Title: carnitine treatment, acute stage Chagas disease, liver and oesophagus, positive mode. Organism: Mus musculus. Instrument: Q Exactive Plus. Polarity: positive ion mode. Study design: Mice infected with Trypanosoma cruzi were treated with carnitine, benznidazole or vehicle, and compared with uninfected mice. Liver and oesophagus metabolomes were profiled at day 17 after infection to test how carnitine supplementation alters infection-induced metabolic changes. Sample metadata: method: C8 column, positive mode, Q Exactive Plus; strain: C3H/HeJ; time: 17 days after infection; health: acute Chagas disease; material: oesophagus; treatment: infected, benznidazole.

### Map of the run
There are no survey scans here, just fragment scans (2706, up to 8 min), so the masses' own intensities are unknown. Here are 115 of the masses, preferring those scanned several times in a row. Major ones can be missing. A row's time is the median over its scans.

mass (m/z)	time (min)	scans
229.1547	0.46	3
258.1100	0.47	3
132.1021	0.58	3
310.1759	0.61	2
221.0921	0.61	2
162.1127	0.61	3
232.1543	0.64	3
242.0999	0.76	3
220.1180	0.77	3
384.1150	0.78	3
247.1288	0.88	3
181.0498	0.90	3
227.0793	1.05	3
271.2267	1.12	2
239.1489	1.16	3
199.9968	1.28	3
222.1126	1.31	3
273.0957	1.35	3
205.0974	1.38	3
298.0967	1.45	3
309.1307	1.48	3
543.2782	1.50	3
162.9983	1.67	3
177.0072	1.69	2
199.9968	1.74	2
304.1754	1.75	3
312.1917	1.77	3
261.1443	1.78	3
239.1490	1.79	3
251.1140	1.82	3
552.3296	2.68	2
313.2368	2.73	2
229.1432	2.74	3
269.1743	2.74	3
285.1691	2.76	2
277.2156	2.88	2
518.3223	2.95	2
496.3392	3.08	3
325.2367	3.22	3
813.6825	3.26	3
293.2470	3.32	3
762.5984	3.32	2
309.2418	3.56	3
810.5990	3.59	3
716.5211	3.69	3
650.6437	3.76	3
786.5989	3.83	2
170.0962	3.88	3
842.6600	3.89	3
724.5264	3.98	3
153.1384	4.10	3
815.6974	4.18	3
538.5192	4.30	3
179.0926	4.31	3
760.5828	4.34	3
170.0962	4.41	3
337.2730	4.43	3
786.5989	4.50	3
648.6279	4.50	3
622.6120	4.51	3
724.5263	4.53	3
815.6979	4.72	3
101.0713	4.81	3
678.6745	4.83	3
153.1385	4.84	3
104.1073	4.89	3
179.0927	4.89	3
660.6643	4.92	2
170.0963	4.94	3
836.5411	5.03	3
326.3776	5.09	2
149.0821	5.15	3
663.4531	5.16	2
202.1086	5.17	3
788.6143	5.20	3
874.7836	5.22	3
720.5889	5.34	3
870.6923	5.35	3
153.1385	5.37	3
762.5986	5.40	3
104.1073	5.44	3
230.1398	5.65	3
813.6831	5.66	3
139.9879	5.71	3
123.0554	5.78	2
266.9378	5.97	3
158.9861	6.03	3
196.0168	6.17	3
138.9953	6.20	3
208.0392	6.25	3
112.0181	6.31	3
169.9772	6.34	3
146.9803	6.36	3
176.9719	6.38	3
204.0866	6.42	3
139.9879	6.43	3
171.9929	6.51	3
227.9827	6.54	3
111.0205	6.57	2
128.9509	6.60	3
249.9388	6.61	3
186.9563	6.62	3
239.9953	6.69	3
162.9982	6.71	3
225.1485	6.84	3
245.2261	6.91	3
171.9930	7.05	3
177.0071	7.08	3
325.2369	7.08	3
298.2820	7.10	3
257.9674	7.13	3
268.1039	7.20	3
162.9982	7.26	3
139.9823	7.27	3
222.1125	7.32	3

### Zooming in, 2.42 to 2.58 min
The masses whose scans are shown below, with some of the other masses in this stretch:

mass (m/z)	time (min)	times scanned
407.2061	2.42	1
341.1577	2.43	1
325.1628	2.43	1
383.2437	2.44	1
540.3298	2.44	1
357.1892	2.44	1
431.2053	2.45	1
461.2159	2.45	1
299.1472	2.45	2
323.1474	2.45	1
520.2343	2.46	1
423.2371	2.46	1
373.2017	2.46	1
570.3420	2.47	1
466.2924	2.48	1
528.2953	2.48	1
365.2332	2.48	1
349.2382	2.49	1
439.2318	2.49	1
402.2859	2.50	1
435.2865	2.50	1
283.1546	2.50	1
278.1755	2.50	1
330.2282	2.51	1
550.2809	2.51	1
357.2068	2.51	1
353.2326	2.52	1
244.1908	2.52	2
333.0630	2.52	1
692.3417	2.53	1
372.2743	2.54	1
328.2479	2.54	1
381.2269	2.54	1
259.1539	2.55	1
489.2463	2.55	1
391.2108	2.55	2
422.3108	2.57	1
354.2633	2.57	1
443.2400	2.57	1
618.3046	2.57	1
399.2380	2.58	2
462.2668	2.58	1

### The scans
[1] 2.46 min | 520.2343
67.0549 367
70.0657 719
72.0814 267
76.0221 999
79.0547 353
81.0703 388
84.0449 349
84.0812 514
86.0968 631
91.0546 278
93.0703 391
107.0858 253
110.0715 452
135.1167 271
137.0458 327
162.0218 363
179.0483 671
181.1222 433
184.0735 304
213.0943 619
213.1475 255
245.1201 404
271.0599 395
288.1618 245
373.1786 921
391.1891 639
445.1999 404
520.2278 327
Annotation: Small ions: 137.0458 C5H5N4O+, 135.1167 C10H15+, 110.0715 C5H8N3+, 107.0858 C8H11+, 93.0703 C7H9+, 91.0546 C7H7+, 86.0968 C5H12N+, 84.0812 C5H10N+, 84.0449 C4H6NO+, 81.0703 C6H9+, 79.0547 C6H7+, 72.0814 C4H10N+, 70.0657 C4H8N+, 67.0549 C5H7+. No confident formula. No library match.

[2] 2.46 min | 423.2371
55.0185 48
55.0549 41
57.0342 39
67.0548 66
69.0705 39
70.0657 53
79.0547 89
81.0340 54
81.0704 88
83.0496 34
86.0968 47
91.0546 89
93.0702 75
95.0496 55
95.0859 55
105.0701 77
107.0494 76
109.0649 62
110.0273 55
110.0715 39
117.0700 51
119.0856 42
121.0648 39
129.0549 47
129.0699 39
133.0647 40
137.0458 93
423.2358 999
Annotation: Small ions: 137.0458 C5H5N4O+, 129.0699 C10H9+, 129.0549 C6H9O3+, 121.0648 C8H9O+, 119.0856 C9H11+, 117.0700 C9H9+, 110.0715 C5H8N3+, 109.0649 C7H9O+, 107.0494 C7H7O+, 105.0701 C8H9+, 95.0859 C7H11+, 95.0496 C6H7O+, 93.0702 C7H9+, 91.0546 C7H7+, 86.0968 C5H12N+, 83.0496 C5H7O+, 81.0704 C6H9+, 81.0340 C5H5O+, 79.0547 C6H7+, 70.0657 C4H8N+, 69.0705 C5H9+, 67.0548 C5H7+, 57.0342 C3H5O+, 55.0549 C4H7+, 55.0185 C3H3O+. No confident formula. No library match.

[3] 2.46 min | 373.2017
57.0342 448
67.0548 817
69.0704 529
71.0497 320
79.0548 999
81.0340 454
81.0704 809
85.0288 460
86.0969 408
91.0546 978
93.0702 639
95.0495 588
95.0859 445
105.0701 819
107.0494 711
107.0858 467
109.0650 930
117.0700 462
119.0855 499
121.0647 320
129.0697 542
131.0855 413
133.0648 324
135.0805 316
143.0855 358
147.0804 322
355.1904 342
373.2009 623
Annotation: Small ions: 143.0855 C11H11+, 135.0805 C9H11O+, 131.0855 C10H11+, 129.0697 C10H9+, 119.0855 C9H11+, 117.0700 C9H9+, 109.0650 C7H9O+, 107.0858 C8H11+, 107.0494 C7H7O+, 105.0701 C8H9+, 95.0859 C7H11+, 95.0495 C6H7O+, 93.0702 C7H9+, 91.0546 C7H7+, 86.0969 C5H12N+, 85.0288 C4H5O2+, 81.0704 C6H9+, 81.0340 C5H5O+, 79.0548 C6H7+, 71.0497 C4H7O+, 69.0704 C5H9+, 67.0548 C5H7+, 57.0342 C3H5O+. Ranked ion formulas (unconfirmed): C23H25N4O+ 0.37. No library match.

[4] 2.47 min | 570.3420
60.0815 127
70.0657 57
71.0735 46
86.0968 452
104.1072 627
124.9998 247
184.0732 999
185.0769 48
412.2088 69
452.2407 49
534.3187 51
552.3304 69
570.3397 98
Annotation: A weak lead: LPC 18:1;O3, C26H52NO10P, [M+H]+.
Assigned peaks:
  60.0815 C3H10N+
  70.0657 C4H8N+
  86.0968 C5H12N+
  104.1072 C5H14NO+
  124.9998 C2H6O4P+
  184.0732 C5H15NO4P+
  412.2088 C17H35NO8P+
  452.2407 C20H39NO8P+
  534.3187 C26H49NO8P+ (2 H2O lost)
  552.3304 C26H51NO9P+ (H2O lost)
  570.3397 C26H53NO10P+ (precursor)

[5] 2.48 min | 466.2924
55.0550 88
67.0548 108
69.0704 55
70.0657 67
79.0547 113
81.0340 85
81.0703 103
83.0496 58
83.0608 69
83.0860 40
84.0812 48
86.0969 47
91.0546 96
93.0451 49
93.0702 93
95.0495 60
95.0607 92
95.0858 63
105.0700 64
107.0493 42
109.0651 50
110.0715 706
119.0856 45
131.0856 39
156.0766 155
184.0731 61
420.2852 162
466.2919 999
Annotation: Ion formula probably C24H40N3O6+.
Assigned peaks:
  55.0550 C4H7+
  67.0548 C5H7+
  69.0704 C5H9+
  70.0657 C4H8N+
  79.0547 C6H7+
  81.0340 C5H5O+
  81.0703 C6H9+
  83.0496 C5H7O+
  83.0608 C4H7N2+
  83.0860 C6H11+
  84.0812 C5H10N+
  86.0969 C5H12N+
  91.0546 C7H7+
  93.0451 C5H5N2+
  93.0702 C7H9+
  95.0495 C6H7O+
  95.0607 C5H7N2+
  95.0858 C7H11+
  105.0700 C8H9+
  107.0493 C7H7O+
  109.0651 C7H9O+
  110.0715 C5H8N3+
  119.0856 C9H11+
  131.0856 C10H11+
  156.0766 C6H10N3O2+
  420.2852 C23H38N3O4+ (CH2O2 lost)
  466.2919 C24H40N3O6+ (precursor)

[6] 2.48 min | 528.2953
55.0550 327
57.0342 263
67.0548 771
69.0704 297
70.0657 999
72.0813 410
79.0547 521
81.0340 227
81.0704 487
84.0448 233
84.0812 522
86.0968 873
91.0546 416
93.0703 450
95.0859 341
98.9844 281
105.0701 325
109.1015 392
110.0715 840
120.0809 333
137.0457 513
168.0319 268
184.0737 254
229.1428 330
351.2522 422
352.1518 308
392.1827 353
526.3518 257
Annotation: Small ions: 120.0809 C8H10N+, 110.0715 C5H8N3+, 109.1015 C8H13+, 105.0701 C8H9+, 95.0859 C7H11+, 93.0703 C7H9+, 91.0546 C7H7+, 86.0968 C5H12N+, 84.0812 C5H10N+, 84.0448 C4H6NO+, 81.0704 C6H9+, 81.0340 C5H5O+, 79.0547 C6H7+, 72.0813 C4H10N+, 70.0657 C4H8N+, 69.0704 C5H9+, 67.0548 C5H7+, 57.0342 C3H5O+, 55.0550 C4H7+. No confident formula. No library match.

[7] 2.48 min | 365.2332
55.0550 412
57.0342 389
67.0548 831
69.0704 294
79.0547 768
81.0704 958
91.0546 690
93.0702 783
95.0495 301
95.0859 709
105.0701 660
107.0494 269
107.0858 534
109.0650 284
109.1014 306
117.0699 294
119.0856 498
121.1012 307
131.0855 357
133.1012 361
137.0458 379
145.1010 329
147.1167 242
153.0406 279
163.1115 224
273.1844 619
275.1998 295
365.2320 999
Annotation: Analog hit: 4-acetyloxy-8-(3-oxo-2-pent-2-enylcyclopenten-1-yl)octanoic acid | CCC=CCC1=C(CCCCC(CCC(=O)O)OC(C)=O)CCC1=O | [M+H]+ | delta +14.0157 | +CH2. Likely C21H32O5, observed as [M+H]+. Suggests one more CH2 (methylated form or homolog). The formula is firmer than the structure.
Assigned peaks:
  55.0550 C4H7+
  57.0342 C3H5O+
  67.0548 C5H7+
  69.0704 C5H9+
  79.0547 C6H7+
  81.0704 C6H9+
  91.0546 C7H7+
  93.0702 C7H9+
  95.0495 C6H7O+
  95.0859 C7H11+
  105.0701 C8H9+
  107.0494 C7H7O+
  107.0858 C8H11+
  109.0650 C7H9O+
  109.1014 C8H13+
  117.0699 C9H9+
  119.0856 C9H11+
  121.1012 C9H13+
  131.0855 C10H11+
  133.1012 C10H13+
  145.1010 C11H13+
  147.1167 C11H15+
  163.1115 C11H15O+
  365.2320 C21H33O5+ (precursor)

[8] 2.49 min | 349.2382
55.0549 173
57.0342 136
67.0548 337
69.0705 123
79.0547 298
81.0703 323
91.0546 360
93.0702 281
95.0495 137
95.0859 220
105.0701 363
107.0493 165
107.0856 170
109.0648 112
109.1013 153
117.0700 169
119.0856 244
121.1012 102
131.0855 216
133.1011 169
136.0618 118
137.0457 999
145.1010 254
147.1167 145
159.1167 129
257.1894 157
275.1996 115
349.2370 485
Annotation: The ion is C21H33O4+.
Assigned peaks:
  55.0549 C4H7+
  57.0342 C3H5O+
  67.0548 C5H7+
  69.0705 C5H9+
  79.0547 C6H7+
  81.0703 C6H9+
  91.0546 C7H7+
  93.0702 C7H9+
  95.0495 C6H7O+
  95.0859 C7H11+
  105.0701 C8H9+
  107.0493 C7H7O+
  107.0856 C8H11+
  109.0648 C7H9O+
  109.1013 C8H13+
  117.0700 C9H9+
  119.0856 C9H11+
  121.1012 C9H13+
  131.0855 C10H11+
  133.1011 C10H13+
  145.1010 C11H13+
  147.1167 C11H15+
  159.1167 C12H15+
  349.2370 C21H33O4+ (precursor)

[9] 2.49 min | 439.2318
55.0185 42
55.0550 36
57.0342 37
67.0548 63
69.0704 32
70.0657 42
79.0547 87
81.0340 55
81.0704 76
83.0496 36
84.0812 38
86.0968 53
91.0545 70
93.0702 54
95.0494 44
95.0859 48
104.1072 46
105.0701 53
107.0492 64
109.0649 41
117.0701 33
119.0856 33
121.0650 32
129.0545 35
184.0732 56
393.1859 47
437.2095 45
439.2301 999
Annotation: Small ions: 121.0650 C8H9O+, 119.0856 C9H11+, 117.0701 C9H9+, 109.0649 C7H9O+, 107.0492 C7H7O+, 105.0701 C8H9+, 104.1072 C5H14NO+, 95.0859 C7H11+, 95.0494 C6H7O+, 93.0702 C7H9+, 91.0545 C7H7+, 86.0968 C5H12N+, 84.0812 C5H10N+, 83.0496 C5H7O+, 81.0704 C6H9+, 81.0340 C5H5O+, 79.0547 C6H7+, 70.0657 C4H8N+, 69.0704 C5H9+, 67.0548 C5H7+, 57.0342 C3H5O+, 55.0550 C4H7+, 55.0185 C3H3O+. No confident formula. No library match.

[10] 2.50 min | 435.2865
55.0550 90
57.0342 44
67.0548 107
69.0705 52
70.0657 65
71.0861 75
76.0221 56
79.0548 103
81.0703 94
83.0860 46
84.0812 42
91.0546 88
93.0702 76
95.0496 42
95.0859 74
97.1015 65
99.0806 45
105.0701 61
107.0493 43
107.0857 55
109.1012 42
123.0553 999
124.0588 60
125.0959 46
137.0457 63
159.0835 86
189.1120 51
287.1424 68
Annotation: Small ions: 123.0553 C6H7N2O+, 107.0857 C8H11+, 105.0701 C8H9+, 97.1015 C7H13+, 95.0859 C7H11+, 93.0702 C7H9+, 91.0546 C7H7+, 81.0703 C6H9+, 79.0548 C6H7+, 71.0861 C5H11+, 70.0657 C4H8N+, 69.0705 C5H9+, 67.0548 C5H7+, 55.0550 C4H7+. No confident formula. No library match.

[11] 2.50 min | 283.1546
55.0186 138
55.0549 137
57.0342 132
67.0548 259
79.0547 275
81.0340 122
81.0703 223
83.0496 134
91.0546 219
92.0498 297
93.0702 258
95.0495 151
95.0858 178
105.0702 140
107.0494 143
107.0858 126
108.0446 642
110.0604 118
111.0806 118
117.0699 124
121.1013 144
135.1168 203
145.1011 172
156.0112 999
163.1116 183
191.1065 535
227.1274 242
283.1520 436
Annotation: Ion formula probably C15H23O5+. This scan alone may not settle the call.
Assigned peaks:
  55.0186 C3H3O+
  55.0549 C4H7+
  57.0342 C3H5O+
  67.0548 C5H7+
  79.0547 C6H7+
  81.0340 C5H5O+
  81.0703 C6H9+
  83.0496 C5H7O+
  91.0546 C7H7+
  93.0702 C7H9+
  95.0495 C6H7O+
  95.0858 C7H11+
  105.0702 C8H9+
  107.0494 C7H7O+
  107.0858 C8H11+
  111.0806 C7H11O+
  117.0699 C9H9+
  121.1013 C9H13+
  135.1168 C10H15+
  145.1011 C11H13+
  163.1116 C11H15O+
  191.1065 C12H15O2+ (C3H8O3 lost)
  227.1274 C12H19O4+ (C3H4O lost)
  283.1520 C15H23O5+ (precursor)

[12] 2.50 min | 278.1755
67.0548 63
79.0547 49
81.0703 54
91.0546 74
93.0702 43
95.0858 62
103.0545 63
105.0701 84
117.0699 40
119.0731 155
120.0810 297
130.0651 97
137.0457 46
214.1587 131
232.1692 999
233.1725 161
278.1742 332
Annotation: Likely formula C16H23NO3 ([M+H]+, ion C16H24NO3+). Class: Carboxylic acids and derivatives.
Chance of each structure for C16H23NO3 [M+H]+:
  CCCCCC(=O)CNC(Cc1ccccc1)C(=O)O (in silico) 18%
  something else 82%
Assigned peaks:
  67.0548 C5H7+
  79.0547 C6H7+
  81.0703 C6H9+
  91.0546 C7H7+
  93.0702 C7H9+
  95.0858 C7H11+
  103.0545 C8H7+
  105.0701 C8H9+
  117.0699 C9H9+
  119.0731 C8H9N+•
  120.0810 C8H10N+
  130.0651 C9H8N+
  214.1587 C15H20N+ (CH2O2 + H2O lost)
  232.1692 C15H22NO+ (CH2O2 lost)
  278.1742 C16H24NO3+ (precursor)

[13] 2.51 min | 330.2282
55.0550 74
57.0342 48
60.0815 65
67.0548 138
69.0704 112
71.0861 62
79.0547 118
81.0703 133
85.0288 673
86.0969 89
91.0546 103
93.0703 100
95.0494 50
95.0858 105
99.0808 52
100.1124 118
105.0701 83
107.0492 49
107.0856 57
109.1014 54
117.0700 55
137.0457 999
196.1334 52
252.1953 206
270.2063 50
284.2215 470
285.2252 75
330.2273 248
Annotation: Fragments are those of a acylcarnitine. Mass fits CAR 10:1;O, C17H31NO5, as [M+H]+. The places of the oxygens and of any double bond are not determined.
Assigned peaks:
  55.0550 C4H7+
  57.0342 C3H5O+
  60.0815 C3H10N+
  67.0548 C5H7+
  69.0704 C5H9+
  71.0861 C5H11+
  79.0547 C6H7+
  81.0703 C6H9+
  85.0288 C4H5O2+
  86.0969 C5H12N+
  91.0546 C7H7+
  93.0703 C7H9+
  95.0494 C6H7O+
  95.0858 C7H11+
  99.0808 C6H11O+
  100.1124 C6H14N+
  105.0701 C8H9+
  107.0492 C7H7O+
  107.0856 C8H11+
  109.1014 C8H13+
  117.0700 C9H9+
  137.0457 C4H9O5+
  196.1334 C11H18NO2+
  252.1953 C15H26NO2+ (C2H6O3 lost)
  270.2063 C15H28NO3+ (C2H4O2 lost)
  284.2215 C16H30NO3+ (CH2O2 lost)
  330.2273 C17H32NO5+ (precursor)

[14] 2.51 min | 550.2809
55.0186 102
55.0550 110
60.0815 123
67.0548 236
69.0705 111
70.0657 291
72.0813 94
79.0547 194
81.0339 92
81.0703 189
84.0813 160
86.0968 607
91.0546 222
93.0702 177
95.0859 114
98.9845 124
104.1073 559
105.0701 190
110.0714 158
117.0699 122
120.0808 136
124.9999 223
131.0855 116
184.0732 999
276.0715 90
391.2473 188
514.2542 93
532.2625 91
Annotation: Small ions: 131.0855 C10H11+, 120.0808 C8H10N+, 117.0699 C9H9+, 110.0714 C5H8N3+, 105.0701 C8H9+, 104.1073 C5H14NO+, 95.0859 C7H11+, 93.0702 C7H9+, 91.0546 C7H7+, 86.0968 C5H12N+, 84.0813 C5H10N+, 81.0703 C6H9+, 81.0339 C5H5O+, 79.0547 C6H7+, 72.0813 C4H10N+, 70.0657 C4H8N+, 69.0705 C5H9+, 67.0548 C5H7+, 60.0815 C3H10N+, 55.0550 C4H7+, 55.0186 C3H3O+. No confident formula. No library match.

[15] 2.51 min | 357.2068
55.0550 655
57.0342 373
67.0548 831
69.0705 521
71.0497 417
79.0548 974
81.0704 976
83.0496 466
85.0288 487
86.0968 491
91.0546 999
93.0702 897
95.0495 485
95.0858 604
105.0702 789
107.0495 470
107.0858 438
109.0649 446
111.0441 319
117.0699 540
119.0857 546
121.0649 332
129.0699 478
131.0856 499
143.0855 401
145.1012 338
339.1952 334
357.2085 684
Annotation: Small ions: 145.1012 C11H13+, 143.0855 C11H11+, 131.0856 C10H11+, 129.0699 C10H9+, 121.0649 C8H9O+, 119.0857 C9H11+, 117.0699 C9H9+, 111.0441 C6H7O2+, 109.0649 C7H9O+, 107.0858 C8H11+, 107.0495 C7H7O+, 105.0702 C8H9+, 95.0858 C7H11+, 95.0495 C6H7O+, 93.0702 C7H9+, 91.0546 C7H7+, 86.0968 C5H12N+, 85.0288 C4H5O2+, 83.0496 C5H7O+, 81.0704 C6H9+, 79.0548 C6H7+, 71.0497 C4H7O+, 69.0705 C5H9+, 67.0548 C5H7+, 57.0342 C3H5O+, 55.0550 C4H7+. No confident formula. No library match.

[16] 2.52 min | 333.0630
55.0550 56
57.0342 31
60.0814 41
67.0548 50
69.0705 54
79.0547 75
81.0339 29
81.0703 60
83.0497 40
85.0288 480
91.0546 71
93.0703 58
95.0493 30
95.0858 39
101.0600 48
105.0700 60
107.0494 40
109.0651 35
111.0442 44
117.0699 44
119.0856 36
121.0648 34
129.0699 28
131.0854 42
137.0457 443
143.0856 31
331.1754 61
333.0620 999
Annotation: Small ions: 143.0856 C11H11+, 131.0854 C10H11+, 129.0699 C10H9+, 121.0648 C8H9O+, 119.0856 C9H11+, 117.0699 C9H9+, 111.0442 C6H7O2+, 109.0651 C7H9O+, 107.0494 C7H7O+, 105.0700 C8H9+, 101.0600 C5H9O2+, 95.0858 C7H11+, 95.0493 C6H7O+, 93.0703 C7H9+, 91.0546 C7H7+, 85.0288 C4H5O2+, 83.0497 C5H7O+, 81.0703 C6H9+, 81.0339 C5H5O+, 79.0547 C6H7+, 69.0705 C5H9+, 67.0548 C5H7+, 60.0814 C3H10N+, 57.0342 C3H5O+, 55.0550 C4H7+. No confident formula. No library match.

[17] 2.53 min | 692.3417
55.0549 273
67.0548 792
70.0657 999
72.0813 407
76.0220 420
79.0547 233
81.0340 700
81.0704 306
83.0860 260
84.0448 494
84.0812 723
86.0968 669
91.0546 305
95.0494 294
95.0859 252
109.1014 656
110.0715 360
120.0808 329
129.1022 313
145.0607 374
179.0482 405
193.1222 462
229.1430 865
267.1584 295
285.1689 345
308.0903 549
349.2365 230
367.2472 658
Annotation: Small ions: 145.0607 C5H9N2O3+, 120.0808 C8H10N+, 110.0715 C5H8N3+, 109.1014 C8H13+, 95.0859 C7H11+, 95.0494 C6H7O+, 91.0546 C7H7+, 86.0968 C5H12N+, 84.0812 C5H10N+, 84.0448 C4H6NO+, 83.0860 C6H11+, 81.0704 C6H9+, 81.0340 C5H5O+, 79.0547 C6H7+, 72.0813 C4H10N+, 70.0657 C4H8N+, 67.0548 C5H7+, 55.0549 C4H7+. No confident formula. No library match.

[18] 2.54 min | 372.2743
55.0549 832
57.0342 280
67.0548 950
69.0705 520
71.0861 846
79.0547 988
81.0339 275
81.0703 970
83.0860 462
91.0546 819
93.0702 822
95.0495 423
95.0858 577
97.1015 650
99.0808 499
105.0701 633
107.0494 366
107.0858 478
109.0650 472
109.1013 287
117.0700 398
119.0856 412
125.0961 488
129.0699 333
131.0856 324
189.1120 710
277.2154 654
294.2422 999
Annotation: Ion formula probably C20H38NO5+.
Assigned peaks:
  55.0549 C4H7+
  57.0342 C3H5O+
  67.0548 C5H7+
  69.0705 C5H9+
  71.0861 C5H11+
  79.0547 C6H7+
  81.0339 C5H5O+
  81.0703 C6H9+
  83.0860 C6H11+
  91.0546 C7H7+
  93.0702 C7H9+
  95.0495 C6H7O+
  95.0858 C7H11+
  97.1015 C7H13+
  99.0808 C6H11O+
  105.0701 C8H9+
  107.0494 C7H7O+
  107.0858 C8H11+
  109.0650 C7H9O+
  109.1013 C8H13+
  117.0700 C9H9+
  119.0856 C9H11+
  125.0961 C8H13O+
  129.0699 C10H9+
  131.0856 C10H11+
  189.1120 C9H17O4+
  294.2422 C18H32NO2+ (C2H6O3 lost)

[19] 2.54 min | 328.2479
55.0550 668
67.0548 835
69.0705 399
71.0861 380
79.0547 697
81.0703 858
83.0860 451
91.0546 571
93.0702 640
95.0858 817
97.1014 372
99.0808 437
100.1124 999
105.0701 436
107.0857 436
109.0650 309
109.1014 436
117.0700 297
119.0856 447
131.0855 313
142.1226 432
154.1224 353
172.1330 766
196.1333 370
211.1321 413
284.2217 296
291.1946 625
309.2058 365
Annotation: The ion is C18H34NO4+.
Assigned peaks:
  55.0550 C4H7+
  67.0548 C5H7+
  69.0705 C5H9+
  71.0861 C5H11+
  79.0547 C6H7+
  81.0703 C6H9+
  83.0860 C6H11+
  91.0546 C7H7+
  93.0702 C7H9+
  95.0858 C7H11+
  97.1014 C7H13+
  99.0808 C6H11O+
  105.0701 C8H9+
  107.0857 C8H11+
  109.0650 C7H9O+
  109.1014 C8H13+
  117.0700 C9H9+
  119.0856 C9H11+
  131.0855 C10H11+
  154.1224 C9H16NO+
  172.1330 C9H18NO2+
  196.1333 C11H18NO2+
  284.2217 C16H30NO3+ (C2H4O lost)

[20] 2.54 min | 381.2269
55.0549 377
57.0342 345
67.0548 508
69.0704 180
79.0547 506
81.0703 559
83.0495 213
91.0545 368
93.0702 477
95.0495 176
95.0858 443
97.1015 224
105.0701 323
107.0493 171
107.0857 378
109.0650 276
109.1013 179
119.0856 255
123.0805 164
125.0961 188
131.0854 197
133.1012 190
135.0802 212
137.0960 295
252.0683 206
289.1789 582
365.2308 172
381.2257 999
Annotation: Ion formula probably C21H33O6+.
Assigned peaks:
  55.0549 C4H7+
  57.0342 C3H5O+
  67.0548 C5H7+
  69.0704 C5H9+
  79.0547 C6H7+
  81.0703 C6H9+
  83.0495 C5H7O+
  91.0545 C7H7+
  93.0702 C7H9+
  95.0495 C6H7O+
  95.0858 C7H11+
  97.1015 C7H13+
  105.0701 C8H9+
  107.0493 C7H7O+
  107.0857 C8H11+
  109.0650 C7H9O+
  109.1013 C8H13+
  119.0856 C9H11+
  123.0805 C8H11O+
  125.0961 C8H13O+
  131.0854 C10H11+
  133.1012 C10H13+
  135.0802 C9H11O+
  137.0960 C9H13O+
  381.2257 C21H33O6+ (precursor)

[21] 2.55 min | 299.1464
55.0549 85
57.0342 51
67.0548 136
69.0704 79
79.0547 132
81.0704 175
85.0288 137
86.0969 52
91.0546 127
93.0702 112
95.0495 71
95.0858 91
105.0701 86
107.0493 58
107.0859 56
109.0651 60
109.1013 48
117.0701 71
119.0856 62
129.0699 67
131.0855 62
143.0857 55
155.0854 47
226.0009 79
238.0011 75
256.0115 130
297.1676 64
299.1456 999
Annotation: Small ions: 155.0854 C12H11+, 143.0857 C11H11+, 131.0855 C10H11+, 129.0699 C10H9+, 119.0856 C9H11+, 117.0701 C9H9+, 109.1013 C8H13+, 109.0651 C7H9O+, 107.0859 C8H11+, 107.0493 C7H7O+, 105.0701 C8H9+, 95.0858 C7H11+, 95.0495 C6H7O+, 93.0702 C7H9+, 91.0546 C7H7+, 86.0969 C5H12N+, 85.0288 C4H5O2+, 81.0704 C6H9+, 79.0547 C6H7+, 69.0704 C5H9+, 67.0548 C5H7+, 57.0342 C3H5O+, 55.0549 C4H7+. No confident formula. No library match.

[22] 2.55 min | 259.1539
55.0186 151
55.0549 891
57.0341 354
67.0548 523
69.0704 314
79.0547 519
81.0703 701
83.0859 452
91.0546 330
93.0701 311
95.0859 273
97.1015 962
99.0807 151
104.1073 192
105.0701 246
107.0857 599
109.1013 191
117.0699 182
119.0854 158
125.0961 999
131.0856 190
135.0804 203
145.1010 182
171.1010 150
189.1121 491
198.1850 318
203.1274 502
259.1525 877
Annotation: Neutral losses: C6H10O5 to 97.1015. Small ions: 109.1013 C8H13+, 107.0857 C8H11+, 104.1073 C5H14NO+, 99.0807 C6H11O+, 97.1015 C7H13+, 95.0859 C7H11+, 93.0701 C7H9+, 83.0859 C6H11+, 81.0703 C6H9+, 79.0547 C6H7+, 69.0704 C5H9+, 67.0548 C5H7+, 57.0341 C3H5O+, 55.0549 C4H7+, 55.0186 C3H3O+. No confident formula. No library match.

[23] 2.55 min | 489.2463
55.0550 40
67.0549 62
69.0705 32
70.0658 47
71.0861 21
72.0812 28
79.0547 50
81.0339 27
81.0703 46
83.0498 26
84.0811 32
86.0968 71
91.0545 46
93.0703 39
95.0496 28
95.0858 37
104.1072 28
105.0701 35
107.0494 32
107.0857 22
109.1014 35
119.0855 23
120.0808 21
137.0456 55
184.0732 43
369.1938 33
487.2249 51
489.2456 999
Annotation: Small ions: 120.0808 C8H10N+, 119.0855 C9H11+, 109.1014 C8H13+, 107.0857 C8H11+, 107.0494 C7H7O+, 105.0701 C8H9+, 104.1072 C5H14NO+, 95.0858 C7H11+, 95.0496 C6H7O+, 93.0703 C7H9+, 91.0545 C7H7+, 86.0968 C5H12N+, 84.0811 C5H10N+, 83.0498 C5H7O+, 81.0703 C6H9+, 81.0339 C5H5O+, 79.0547 C6H7+, 72.0812 C4H10N+, 71.0861 C5H11+, 70.0658 C4H8N+, 69.0705 C5H9+, 67.0549 C5H7+, 55.0550 C4H7+. No confident formula. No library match.

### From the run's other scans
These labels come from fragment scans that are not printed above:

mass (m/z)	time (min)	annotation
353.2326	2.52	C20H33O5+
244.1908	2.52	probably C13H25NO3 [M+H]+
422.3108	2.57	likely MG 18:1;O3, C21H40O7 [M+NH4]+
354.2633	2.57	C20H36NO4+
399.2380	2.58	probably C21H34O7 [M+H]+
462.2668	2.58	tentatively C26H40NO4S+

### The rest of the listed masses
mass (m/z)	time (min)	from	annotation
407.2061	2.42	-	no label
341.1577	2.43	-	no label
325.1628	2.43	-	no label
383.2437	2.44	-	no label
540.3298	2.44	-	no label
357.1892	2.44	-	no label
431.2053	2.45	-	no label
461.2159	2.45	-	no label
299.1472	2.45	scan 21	no label
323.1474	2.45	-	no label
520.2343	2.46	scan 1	no label
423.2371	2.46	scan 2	no label
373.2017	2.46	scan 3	no label
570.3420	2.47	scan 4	tentatively LPC 18:1;O3, C26H52NO10P [M+H]+
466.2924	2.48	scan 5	tentatively C24H40N3O6+
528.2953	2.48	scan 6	no label
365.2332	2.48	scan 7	probably C21H32O5 [M+H]+
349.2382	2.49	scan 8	C21H33O4+
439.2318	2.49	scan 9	no label
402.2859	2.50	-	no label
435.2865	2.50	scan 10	no label
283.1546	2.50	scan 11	tentatively C15H23O5+
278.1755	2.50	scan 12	probably C16H23NO3 [M+H]+
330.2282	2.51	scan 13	CAR 10:1;O, C17H31NO5 [M+H]+
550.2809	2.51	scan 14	no label
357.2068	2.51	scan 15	no label
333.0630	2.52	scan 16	no label
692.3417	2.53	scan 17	no label
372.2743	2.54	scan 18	tentatively C20H38NO5+
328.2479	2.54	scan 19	C18H34NO4+
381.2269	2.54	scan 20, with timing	probably [M+H-H2O]+ of the molecule that gives 399.2380 (C21H34O7)
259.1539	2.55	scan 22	no label
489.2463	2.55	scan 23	no label
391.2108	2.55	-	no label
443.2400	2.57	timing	probably [M+K]+ of the molecule that gives 422.3108 (likely MG 18:1;O3)
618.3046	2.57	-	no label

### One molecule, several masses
- At 2.57 min, 2 masses probably come from one molecule, likely MG 18:1;O3 (C21H40O7): 422.3108 [M+NH4]+ and 443.2400 [M+K]+.
- At 2.58 min, 2 masses probably come from one molecule, C21H34O7: 399.2380 [M+H]+ and 381.2269 [M+H-H2O]+.